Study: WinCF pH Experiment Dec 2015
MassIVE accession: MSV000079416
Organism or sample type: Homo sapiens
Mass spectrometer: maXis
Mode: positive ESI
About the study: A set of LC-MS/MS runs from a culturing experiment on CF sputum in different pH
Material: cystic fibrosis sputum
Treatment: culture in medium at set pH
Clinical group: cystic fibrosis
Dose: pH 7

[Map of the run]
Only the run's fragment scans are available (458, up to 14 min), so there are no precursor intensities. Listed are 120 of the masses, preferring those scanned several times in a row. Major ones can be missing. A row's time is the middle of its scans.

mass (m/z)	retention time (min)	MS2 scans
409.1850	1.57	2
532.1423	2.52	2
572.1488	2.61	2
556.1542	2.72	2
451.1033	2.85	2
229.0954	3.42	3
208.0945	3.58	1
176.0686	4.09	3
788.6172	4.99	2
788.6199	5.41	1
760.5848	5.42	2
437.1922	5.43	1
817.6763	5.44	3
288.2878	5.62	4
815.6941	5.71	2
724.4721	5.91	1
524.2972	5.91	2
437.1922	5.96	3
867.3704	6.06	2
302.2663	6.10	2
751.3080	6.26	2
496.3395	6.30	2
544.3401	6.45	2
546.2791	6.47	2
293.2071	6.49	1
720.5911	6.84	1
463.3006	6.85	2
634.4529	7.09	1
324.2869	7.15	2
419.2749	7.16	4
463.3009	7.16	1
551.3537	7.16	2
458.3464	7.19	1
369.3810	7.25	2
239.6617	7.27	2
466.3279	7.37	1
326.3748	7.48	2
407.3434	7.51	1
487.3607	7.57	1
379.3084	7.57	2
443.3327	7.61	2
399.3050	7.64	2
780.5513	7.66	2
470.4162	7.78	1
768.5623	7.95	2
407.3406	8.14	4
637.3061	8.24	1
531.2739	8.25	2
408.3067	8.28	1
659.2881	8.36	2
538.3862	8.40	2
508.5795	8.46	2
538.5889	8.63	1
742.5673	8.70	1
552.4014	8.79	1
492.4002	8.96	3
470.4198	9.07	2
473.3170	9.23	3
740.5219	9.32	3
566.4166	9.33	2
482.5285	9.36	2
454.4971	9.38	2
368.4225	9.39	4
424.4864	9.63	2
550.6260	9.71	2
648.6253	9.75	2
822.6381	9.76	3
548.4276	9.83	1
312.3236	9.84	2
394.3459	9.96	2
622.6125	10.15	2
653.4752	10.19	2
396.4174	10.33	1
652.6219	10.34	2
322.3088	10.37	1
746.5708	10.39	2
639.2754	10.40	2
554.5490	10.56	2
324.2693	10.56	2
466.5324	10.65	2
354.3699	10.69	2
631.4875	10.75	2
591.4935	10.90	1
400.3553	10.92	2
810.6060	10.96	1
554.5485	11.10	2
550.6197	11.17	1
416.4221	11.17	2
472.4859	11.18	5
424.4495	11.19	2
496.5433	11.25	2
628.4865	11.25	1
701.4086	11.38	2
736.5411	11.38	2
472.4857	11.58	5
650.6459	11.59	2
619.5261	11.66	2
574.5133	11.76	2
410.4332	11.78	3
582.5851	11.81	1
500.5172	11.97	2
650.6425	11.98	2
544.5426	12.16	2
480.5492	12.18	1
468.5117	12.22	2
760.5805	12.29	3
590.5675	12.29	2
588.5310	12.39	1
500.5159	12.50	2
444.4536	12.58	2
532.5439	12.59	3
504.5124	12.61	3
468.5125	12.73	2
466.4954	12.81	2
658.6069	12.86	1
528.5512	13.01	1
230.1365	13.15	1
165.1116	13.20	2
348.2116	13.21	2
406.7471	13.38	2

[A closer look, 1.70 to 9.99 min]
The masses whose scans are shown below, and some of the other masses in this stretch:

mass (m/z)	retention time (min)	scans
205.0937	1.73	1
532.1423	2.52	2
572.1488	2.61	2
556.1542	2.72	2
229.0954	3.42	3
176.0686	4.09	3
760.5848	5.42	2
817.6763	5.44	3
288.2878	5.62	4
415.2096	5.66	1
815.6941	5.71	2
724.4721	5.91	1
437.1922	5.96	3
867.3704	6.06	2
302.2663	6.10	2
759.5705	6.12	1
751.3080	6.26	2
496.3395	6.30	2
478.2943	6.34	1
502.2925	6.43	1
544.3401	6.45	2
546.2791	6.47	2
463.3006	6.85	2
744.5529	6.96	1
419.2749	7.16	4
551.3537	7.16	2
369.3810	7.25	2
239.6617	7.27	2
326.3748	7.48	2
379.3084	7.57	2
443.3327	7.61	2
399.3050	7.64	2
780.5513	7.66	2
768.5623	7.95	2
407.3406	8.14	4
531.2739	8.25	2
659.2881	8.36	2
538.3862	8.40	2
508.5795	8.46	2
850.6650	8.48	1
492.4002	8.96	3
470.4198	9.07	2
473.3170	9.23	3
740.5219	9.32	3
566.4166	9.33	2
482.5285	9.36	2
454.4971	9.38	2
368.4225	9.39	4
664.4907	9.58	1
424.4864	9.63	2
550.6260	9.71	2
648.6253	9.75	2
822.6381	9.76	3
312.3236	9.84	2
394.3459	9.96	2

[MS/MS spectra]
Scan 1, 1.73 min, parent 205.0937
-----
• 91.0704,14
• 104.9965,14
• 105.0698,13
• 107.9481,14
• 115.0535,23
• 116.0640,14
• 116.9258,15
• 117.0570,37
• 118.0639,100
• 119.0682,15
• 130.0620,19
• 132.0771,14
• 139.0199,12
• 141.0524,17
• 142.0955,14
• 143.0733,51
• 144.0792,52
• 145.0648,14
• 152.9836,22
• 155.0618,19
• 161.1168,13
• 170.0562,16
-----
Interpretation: Precursor loses H2O + NH3 to 170.0562, C2H5NO2 to 130.0620. Fragments with one fitting formula: 105.0698 C8H9+.

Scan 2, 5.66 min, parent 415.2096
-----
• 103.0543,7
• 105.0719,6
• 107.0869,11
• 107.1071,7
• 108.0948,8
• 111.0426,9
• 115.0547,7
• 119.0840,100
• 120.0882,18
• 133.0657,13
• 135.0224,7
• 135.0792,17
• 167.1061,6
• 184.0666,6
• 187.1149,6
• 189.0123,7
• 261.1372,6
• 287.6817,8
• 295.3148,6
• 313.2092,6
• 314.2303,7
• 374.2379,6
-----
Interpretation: Ion formula C24H31O6+; adduct and structure open. Confidence 0.97.
Assigned peaks:
- 103.0543: C8H7+
- 111.0426: C6H7O2+
- 115.0547: C9H7+
- 119.0840: C9H11+
- 135.0792: C9H11O+
- 167.1061: C10H15O2+

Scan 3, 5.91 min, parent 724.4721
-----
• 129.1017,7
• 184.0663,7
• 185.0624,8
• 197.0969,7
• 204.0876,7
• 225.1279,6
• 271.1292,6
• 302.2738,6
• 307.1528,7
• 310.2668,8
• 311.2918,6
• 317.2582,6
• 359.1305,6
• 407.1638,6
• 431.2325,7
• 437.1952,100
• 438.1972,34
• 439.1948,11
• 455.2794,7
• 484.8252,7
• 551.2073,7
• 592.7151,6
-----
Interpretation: Ion formula probably C41H67NNaO8+. Another ion of the same compound would help confirm this.

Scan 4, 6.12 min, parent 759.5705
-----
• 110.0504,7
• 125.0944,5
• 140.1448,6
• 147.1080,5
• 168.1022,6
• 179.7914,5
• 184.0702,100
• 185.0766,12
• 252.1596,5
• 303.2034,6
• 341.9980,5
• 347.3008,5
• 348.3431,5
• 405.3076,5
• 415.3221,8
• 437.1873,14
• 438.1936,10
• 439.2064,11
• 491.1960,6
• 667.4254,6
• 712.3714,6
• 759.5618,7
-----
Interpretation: Ion formula probably C42H81NO8P+. The selected precursor is its M+1 isotope peak.

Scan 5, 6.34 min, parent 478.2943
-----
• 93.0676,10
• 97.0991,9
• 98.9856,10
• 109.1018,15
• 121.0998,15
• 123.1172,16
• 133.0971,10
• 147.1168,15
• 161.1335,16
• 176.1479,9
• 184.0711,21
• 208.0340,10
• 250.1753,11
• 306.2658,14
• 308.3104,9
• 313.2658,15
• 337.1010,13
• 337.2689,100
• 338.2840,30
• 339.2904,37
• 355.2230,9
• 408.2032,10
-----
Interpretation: Fragments with one fitting formula: 147.1168 C11H15+, 123.1172 C9H15+, 109.1018 C8H13+.

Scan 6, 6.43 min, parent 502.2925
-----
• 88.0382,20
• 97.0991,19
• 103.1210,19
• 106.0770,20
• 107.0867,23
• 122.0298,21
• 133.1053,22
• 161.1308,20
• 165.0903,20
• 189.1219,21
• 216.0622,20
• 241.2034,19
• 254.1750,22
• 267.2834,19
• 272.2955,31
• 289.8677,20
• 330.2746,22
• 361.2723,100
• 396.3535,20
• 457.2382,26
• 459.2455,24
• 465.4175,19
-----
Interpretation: Precursor loses C2H7N to 457.2382. Fragments with one fitting formula: 88.0382 C3H6NO2+.

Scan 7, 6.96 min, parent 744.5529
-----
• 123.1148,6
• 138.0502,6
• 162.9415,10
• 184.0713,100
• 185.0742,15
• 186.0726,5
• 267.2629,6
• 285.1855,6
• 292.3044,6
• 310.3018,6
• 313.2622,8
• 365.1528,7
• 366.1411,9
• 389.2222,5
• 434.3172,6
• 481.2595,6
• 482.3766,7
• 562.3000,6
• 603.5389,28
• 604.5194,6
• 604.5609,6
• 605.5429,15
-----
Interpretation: Ion formula probably C41H79NO8P+. Confidence 0.57.
Assigned peaks:
- 162.9415: C3O6P+
- 285.1855: C19H25O2+
- 482.3766: C28H53NO3P+
- 604.5609: C39H74NO3+

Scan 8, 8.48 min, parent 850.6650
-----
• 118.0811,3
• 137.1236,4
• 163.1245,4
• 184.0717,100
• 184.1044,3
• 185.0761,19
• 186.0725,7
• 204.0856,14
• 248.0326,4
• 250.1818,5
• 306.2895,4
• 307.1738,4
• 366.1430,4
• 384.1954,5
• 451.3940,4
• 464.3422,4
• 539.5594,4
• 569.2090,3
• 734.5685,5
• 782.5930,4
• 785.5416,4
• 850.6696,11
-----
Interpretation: Level 3: PC O-42:5 | C50H92NO7P | [M+H]+.

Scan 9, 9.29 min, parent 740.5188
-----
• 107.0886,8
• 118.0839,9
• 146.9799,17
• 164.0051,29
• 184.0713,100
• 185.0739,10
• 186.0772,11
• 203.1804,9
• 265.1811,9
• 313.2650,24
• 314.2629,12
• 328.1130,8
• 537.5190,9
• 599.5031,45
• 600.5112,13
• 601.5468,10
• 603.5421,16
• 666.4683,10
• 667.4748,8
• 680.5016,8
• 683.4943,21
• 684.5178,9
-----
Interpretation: Ion formula C41H75NO8P+; adduct and structure open. Confidence 0.98. Class: Glycerophospholipids.
Assigned peaks:
- 537.5190: C35H69O3+
- 599.5031: C39H67O4+
- 600.5112: C35H71NO4P+
- 680.5016: C39H71NO6P+ (C2H4O2 lost)
- 683.4943: C39H72O7P+ (C2H3NO lost)

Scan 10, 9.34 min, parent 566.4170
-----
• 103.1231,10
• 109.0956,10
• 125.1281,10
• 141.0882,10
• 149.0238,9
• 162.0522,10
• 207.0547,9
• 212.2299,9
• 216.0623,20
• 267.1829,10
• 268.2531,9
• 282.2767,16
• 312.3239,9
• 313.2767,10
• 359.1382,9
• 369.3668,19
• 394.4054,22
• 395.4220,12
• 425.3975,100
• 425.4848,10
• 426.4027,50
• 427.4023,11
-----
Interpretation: Ion formula probably C29H61NO7P+. Confidence 0.74. Class: Glycerophospholipids.
Assigned peaks:
- 149.0238: C8H5O3+
- 216.0623: C5H15NO6P+
- 267.1829: C15H25NO3+•
- 282.2767: C18H36NO+
- 312.3239: C20H42NO+
- 394.4054: C26H52NO+
- 395.4220: C27H55O+
- 425.3975: C27H53O3+

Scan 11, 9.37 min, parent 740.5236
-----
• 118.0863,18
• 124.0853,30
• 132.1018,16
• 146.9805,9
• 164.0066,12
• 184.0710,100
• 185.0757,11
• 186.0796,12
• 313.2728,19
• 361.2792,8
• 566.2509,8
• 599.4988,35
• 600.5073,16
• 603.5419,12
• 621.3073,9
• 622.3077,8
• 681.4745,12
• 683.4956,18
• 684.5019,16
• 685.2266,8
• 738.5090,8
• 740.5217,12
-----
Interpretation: Ion formula probably C41H75NO8P+. This scan alone may not settle the call.

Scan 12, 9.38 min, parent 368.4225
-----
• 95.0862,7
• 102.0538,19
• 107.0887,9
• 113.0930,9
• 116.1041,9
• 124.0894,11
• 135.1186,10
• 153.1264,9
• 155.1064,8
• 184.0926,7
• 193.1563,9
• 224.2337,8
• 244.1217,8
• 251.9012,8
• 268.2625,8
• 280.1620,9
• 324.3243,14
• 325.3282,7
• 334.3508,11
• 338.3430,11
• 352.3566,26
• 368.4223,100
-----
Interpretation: Ion formula probably C25H54N+.

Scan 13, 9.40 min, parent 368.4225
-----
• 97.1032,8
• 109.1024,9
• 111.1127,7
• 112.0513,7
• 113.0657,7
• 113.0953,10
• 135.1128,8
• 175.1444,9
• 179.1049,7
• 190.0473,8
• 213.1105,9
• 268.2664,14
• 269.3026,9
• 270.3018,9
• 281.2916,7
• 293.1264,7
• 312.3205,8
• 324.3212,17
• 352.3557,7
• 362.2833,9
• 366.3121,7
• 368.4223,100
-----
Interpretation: Ion formula probably C25H54N+. This scan alone may not settle the call.

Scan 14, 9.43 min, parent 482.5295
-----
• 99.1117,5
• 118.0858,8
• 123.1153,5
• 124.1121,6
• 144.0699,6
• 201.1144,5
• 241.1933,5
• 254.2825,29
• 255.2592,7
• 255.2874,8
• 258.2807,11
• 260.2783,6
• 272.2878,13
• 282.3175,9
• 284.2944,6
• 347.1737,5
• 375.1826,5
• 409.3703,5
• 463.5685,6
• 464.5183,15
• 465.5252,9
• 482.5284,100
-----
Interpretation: Ion formula probably C32H68NO+. This scan alone may not settle the call.

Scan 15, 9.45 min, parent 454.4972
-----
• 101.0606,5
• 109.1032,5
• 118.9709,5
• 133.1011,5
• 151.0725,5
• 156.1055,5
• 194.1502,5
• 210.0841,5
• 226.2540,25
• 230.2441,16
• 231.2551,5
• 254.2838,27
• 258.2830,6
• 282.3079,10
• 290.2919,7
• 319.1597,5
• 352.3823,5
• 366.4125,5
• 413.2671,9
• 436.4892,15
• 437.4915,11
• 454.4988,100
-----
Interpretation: Ion formula probably C30H64NO+.

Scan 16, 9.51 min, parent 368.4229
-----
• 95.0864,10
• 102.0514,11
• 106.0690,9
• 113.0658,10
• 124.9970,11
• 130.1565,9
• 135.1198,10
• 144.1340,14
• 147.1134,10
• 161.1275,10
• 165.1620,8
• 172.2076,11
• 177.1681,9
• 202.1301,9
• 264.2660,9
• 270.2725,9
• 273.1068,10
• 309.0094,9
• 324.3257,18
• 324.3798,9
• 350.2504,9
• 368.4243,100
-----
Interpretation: Ion formula probably C25H54N+.

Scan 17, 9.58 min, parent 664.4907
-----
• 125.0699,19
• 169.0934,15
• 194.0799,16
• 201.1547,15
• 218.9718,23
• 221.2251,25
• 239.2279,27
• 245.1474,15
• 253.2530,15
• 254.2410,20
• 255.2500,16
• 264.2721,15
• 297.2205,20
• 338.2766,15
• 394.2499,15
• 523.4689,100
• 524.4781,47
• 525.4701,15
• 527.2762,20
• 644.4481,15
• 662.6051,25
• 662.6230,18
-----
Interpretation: Lipid: PE 30:0 (C35H70NO8P, [M+H]+).
Assigned peaks:
- 194.0799: C10H12NO3+
- 221.2251: C16H29+
- 253.2530: C17H33O+
- 297.2205: C21H29O+
- 523.4689: C33H63O4+

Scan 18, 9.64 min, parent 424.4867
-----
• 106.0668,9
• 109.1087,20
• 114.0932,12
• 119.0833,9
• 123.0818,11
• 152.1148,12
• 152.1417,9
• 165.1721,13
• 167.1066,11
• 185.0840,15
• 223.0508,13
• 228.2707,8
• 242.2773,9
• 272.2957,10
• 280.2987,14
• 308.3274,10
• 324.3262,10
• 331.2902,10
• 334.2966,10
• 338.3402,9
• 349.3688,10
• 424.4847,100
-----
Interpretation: Ion formula probably C29H62N+. This scan alone may not settle the call. Much of the strong signal is not assigned to this ion.

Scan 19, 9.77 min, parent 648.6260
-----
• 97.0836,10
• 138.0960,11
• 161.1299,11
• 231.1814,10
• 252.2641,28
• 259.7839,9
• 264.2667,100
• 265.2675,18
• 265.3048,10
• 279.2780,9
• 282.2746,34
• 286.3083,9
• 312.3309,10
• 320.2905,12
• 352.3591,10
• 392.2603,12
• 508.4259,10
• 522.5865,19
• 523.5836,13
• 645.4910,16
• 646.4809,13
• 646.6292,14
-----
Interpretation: Probably Cer 42:2;O2, C42H81NO3, as [M+H]+.

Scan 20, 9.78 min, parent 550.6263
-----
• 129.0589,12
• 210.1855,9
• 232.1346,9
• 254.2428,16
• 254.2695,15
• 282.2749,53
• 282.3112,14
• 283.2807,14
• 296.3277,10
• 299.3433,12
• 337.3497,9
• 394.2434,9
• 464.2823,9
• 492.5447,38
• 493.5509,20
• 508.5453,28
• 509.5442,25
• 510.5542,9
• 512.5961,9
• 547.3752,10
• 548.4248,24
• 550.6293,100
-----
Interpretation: Ion formula probably C38H80N+. Much of the strong signal is not assigned to this ion.

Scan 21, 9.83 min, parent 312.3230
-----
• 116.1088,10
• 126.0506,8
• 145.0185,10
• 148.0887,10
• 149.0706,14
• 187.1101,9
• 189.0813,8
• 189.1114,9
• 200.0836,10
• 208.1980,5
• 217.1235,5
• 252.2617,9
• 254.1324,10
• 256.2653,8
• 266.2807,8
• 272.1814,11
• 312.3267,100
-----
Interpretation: Ion formula probably C20H42NO+. This scan alone may not settle the call.

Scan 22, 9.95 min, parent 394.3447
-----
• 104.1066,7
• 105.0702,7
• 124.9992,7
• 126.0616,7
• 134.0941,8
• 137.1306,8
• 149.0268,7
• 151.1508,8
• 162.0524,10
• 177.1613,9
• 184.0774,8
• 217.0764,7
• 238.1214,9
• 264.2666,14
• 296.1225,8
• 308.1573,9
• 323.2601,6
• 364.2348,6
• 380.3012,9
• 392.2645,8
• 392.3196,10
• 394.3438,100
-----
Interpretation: Ion formula probably C28H44N+. This scan alone may not settle the call.

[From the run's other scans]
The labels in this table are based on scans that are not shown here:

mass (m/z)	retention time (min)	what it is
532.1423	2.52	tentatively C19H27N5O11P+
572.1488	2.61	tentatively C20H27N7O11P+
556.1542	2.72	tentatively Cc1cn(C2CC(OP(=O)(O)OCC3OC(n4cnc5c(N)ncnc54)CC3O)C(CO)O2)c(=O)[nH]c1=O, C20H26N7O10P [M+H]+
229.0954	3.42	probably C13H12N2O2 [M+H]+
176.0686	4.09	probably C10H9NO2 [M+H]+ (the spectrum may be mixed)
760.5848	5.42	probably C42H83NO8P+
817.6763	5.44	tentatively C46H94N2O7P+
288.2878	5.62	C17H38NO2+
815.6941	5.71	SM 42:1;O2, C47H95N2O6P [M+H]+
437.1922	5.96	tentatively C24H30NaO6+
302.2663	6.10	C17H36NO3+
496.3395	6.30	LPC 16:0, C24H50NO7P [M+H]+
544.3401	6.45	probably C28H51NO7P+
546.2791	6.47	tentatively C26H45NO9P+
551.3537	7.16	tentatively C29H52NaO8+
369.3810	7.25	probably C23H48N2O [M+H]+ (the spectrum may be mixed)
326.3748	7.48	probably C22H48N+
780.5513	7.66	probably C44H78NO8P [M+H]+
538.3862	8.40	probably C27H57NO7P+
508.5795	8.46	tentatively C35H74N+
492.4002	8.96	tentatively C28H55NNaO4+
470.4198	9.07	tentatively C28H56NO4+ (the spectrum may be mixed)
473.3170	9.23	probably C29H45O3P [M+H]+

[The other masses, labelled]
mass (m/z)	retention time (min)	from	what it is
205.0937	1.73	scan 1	unlabelled
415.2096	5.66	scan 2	C24H31O6+
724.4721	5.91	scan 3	tentatively C41H67NNaO8+
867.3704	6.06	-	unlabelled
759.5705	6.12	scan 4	perhaps an isotope peak of C42H81NO8P+
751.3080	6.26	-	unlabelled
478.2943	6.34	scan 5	unlabelled
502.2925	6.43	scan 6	unlabelled
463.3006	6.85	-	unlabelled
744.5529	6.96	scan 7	tentatively C41H79NO8P+
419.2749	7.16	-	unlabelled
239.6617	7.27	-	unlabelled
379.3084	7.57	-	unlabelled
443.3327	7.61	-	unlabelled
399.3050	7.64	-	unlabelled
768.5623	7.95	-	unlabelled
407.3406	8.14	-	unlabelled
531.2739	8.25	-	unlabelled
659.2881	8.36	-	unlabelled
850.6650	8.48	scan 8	PC O-42:5, C50H92NO7P [M+H]+
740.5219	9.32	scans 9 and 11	C41H75NO8P+
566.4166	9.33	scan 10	tentatively C29H61NO7P+
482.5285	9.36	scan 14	tentatively C32H68NO+
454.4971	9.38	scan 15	tentatively C30H64NO+
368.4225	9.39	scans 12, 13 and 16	tentatively C25H54N+
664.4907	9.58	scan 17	PE 30:0, C35H70NO8P [M+H]+
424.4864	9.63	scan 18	tentatively C29H62N+ (the spectrum may be mixed)
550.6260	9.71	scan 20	tentatively C38H80N+ (the spectrum may be mixed)
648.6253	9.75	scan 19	likely Cer 42:2;O2, C42H81NO3 [M+H]+
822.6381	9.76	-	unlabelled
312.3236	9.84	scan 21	tentatively C20H42NO+
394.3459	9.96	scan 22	tentatively C28H44N+